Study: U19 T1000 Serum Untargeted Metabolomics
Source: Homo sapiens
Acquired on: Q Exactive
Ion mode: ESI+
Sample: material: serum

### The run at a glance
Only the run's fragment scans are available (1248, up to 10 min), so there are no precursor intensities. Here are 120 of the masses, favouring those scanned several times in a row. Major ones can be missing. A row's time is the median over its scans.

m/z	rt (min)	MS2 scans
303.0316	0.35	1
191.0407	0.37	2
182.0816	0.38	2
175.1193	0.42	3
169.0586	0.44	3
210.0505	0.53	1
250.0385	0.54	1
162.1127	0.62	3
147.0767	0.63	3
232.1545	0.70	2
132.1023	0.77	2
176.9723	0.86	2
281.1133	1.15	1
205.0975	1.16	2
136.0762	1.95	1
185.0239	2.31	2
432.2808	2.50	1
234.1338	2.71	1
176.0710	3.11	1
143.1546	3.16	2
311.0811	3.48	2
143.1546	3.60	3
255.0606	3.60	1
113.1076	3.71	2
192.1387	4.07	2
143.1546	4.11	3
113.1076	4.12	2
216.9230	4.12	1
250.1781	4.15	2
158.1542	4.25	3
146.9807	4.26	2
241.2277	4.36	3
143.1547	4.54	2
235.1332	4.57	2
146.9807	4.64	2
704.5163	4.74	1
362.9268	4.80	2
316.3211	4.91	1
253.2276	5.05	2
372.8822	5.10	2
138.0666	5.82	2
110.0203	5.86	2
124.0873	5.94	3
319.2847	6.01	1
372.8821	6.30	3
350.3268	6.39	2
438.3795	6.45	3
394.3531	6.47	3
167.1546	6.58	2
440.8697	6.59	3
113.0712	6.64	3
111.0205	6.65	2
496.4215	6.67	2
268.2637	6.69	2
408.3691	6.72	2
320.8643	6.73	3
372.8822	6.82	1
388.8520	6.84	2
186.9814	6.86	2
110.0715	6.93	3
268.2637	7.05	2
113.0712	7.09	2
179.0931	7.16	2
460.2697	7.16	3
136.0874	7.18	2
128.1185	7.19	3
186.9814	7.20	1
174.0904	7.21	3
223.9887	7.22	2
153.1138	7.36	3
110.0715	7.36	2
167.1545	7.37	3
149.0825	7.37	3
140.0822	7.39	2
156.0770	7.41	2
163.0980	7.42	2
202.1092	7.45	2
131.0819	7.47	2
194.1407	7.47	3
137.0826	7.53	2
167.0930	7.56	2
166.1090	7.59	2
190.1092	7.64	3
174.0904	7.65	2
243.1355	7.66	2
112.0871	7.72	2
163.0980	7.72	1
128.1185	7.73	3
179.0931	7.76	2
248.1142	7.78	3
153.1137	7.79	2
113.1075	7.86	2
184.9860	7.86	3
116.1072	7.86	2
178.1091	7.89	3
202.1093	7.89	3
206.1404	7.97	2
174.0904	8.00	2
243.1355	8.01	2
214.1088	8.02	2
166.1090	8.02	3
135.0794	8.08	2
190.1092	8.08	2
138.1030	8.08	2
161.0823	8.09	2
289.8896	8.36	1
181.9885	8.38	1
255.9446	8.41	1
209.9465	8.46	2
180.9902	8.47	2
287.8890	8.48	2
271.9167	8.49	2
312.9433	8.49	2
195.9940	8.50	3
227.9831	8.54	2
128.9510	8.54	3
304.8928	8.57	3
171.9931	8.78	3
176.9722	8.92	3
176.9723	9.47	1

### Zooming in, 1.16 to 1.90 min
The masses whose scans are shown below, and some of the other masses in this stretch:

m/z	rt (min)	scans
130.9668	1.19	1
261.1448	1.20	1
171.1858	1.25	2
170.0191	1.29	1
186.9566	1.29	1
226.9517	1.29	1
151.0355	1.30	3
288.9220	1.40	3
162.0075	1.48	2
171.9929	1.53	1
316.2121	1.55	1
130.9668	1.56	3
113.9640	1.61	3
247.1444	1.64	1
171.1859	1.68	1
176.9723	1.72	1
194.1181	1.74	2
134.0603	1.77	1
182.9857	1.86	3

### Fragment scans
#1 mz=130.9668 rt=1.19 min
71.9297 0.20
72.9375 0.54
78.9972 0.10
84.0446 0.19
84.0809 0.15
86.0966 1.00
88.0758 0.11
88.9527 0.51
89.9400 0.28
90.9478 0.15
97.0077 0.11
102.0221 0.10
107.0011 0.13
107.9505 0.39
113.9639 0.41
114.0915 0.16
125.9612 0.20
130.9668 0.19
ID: Probably not a sample metabolite as such: iron adduct ion, FeC2H5NO2+.

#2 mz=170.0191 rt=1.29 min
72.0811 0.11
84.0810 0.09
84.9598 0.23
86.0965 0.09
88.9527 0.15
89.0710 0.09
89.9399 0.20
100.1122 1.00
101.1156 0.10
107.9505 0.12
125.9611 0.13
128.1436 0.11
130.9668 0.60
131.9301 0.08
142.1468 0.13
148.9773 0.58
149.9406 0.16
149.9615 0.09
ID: No formula scored well. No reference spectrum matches.

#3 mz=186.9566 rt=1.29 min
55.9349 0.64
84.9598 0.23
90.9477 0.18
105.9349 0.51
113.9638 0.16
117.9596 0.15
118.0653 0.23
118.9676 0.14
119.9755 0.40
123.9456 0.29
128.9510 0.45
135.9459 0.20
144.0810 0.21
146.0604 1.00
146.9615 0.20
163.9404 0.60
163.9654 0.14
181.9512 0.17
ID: Likely inorganic or metal-containing ion.

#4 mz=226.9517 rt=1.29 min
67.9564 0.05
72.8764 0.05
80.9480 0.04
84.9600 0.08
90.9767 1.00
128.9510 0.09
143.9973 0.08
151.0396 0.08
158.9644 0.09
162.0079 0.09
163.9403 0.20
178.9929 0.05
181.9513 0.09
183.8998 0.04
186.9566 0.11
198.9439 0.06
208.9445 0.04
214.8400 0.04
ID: Likely salt cluster ion.

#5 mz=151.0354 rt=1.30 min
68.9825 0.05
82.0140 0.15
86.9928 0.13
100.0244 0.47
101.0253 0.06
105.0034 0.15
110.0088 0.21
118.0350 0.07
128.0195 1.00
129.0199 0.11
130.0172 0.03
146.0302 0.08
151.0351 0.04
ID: Probably not a sample metabolite as such: magnesium adduct ion, MgC5H7N2O2+.

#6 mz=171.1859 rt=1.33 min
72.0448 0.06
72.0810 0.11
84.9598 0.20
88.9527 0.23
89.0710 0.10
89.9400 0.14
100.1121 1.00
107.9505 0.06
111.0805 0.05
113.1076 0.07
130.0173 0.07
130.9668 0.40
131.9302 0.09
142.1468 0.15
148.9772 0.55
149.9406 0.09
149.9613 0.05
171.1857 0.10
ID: Ion C10H23N2+, likely [M+H]+ of C10H22N2; structure open. Some main peaks are unassigned, so the spectrum may be mixed.

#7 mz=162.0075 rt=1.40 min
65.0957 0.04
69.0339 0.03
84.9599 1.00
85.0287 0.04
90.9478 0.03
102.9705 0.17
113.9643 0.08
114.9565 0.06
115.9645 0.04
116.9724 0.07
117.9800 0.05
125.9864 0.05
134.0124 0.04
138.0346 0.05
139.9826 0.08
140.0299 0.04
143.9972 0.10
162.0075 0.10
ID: Likely inorganic or metal-containing ion.

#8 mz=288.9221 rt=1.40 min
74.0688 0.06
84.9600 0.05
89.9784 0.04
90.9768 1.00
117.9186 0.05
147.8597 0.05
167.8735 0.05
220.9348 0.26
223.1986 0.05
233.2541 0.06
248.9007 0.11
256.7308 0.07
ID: Likely inorganic or metal-containing ion.

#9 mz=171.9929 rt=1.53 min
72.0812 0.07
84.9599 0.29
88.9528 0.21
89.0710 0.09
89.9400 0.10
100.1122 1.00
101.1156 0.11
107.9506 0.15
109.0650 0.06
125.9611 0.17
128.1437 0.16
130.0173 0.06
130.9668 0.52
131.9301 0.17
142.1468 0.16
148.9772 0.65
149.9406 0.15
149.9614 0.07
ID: Likely inorganic or metal-containing ion.

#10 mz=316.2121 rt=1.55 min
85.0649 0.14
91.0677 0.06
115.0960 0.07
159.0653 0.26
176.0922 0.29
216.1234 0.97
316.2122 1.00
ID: [M+H]+ of C16H29NO5; best candidate, uncertain: COC(=O)CCC(=O)OCCN1C(C)(C)CC(O)CC1(C)C.
Ranked candidates for C16H29NO5 [M+H]+:
- COC(=O)CCC(=O)OCCN1C(C)(C)CC(O)CC1(C)C: 64%
- C=C(CC(=O)OC)OOCCN1C(C)(C)CC(O)CC1(C)C: 6%
- COC(=O)CCC(=O)OCCN1C(C)(C)CCC(O)C1(C)C: 3%
- none of these: 27%
Peaks:
- 316.2122 precursor
- 216.1234 C10H18NO4+ loss of C6H12O
- 176.0922 C7H14NO4+ loss of C9H16O
- 159.0653 C7H11O4+ loss of C9H19NO
- 85.0649 C5H9O+

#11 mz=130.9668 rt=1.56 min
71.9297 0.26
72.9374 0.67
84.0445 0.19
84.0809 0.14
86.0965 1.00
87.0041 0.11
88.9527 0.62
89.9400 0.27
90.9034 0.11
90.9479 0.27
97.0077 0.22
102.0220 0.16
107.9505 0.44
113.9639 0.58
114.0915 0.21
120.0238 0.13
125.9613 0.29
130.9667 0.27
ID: Probably not a sample metabolite as such: iron adduct ion, FeC2H5NO2+.

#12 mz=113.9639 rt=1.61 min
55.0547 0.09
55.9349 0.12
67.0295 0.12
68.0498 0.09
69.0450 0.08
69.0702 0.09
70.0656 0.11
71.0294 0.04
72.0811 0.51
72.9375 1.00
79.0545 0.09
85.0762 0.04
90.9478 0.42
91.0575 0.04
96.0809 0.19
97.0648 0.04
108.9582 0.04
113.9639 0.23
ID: Probably not a sample metabolite as such: iron adduct ion, FeC2H4NO+. This scan alone may not settle the call.

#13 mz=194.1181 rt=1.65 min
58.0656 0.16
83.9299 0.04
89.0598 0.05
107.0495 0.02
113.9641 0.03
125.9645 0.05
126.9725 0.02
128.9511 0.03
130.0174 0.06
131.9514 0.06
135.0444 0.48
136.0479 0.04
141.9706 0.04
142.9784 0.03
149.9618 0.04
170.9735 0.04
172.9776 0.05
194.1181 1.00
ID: Ion formula probably C11H16NO2+.
Ranked candidates for C11H16NO2 [M]+:
- (3-carboxyphenyl)methyl-trimethylazanium, C[N+](C)(C)Cc1cccc(C(=O)O)c1: 40%
- (4-carboxyphenyl)methyl-trimethylazanium, C[N+](C)(C)Cc1ccc(C(=O)O)cc1: 5%
- none of these: 55%
Peaks:
- 194.1181 precursor
- 135.0444 C8H7O2+ loss of C3H9N
- 107.0495 C7H7O+ loss of C4H9NO
- 58.0656 C3H8N+ loss of C8H8O2

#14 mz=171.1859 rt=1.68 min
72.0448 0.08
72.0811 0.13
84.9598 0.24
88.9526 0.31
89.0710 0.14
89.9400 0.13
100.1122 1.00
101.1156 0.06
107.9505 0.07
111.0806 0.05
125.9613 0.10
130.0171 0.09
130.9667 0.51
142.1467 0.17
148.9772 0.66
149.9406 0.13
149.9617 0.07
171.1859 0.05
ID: Ion formula probably C10H23N2+. Some main peaks are unassigned, so the spectrum may be mixed.

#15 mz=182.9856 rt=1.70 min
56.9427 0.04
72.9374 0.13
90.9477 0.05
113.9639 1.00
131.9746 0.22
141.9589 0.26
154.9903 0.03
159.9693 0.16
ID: Likely inorganic or metal-containing ion.

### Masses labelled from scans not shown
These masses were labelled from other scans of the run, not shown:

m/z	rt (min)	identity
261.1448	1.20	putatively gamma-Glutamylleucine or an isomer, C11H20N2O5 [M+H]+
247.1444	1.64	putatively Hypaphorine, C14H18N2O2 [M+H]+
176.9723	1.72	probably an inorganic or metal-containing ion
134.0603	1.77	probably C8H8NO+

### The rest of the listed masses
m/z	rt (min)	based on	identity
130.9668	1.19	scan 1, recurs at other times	probably an iron adduct ion (perhaps background, or a peak's tail)
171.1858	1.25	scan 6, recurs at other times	probably C10H22N2 [M+H]+ (the spectrum may be mixed) (perhaps background, or a peak's tail)
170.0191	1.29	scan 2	unknown
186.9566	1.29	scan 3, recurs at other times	probably an inorganic or metal-containing ion (perhaps background, or a peak's tail)
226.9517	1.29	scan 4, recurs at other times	probably a salt cluster ion (perhaps background, or a peak's tail)
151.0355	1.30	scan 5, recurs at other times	probably a magnesium adduct ion (perhaps background, or a peak's tail)
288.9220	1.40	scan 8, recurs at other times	probably an inorganic or metal-containing ion (perhaps background, or a peak's tail)
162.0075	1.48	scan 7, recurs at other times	probably an inorganic or metal-containing ion (perhaps background, or a peak's tail)
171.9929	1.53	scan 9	probably an inorganic or metal-containing ion
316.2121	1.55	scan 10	tentatively COC(=O)CCC(=O)OCCN1C(C)(C)CC(O)CC1(C)C, C16H29NO5 [M+H]+, usually a lab contaminant
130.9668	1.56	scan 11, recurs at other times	probably an iron adduct ion (perhaps background, or a peak's tail)
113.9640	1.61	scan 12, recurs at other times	probably an iron adduct ion (perhaps background, or a peak's tail)
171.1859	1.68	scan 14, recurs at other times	tentatively C10H23N2+ (the spectrum may be mixed) (perhaps background, or a peak's tail)
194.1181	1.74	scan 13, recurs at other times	tentatively C11H16NO2+ (perhaps background, or a peak's tail)
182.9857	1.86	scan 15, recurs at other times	probably an inorganic or metal-containing ion (perhaps background, or a peak's tail)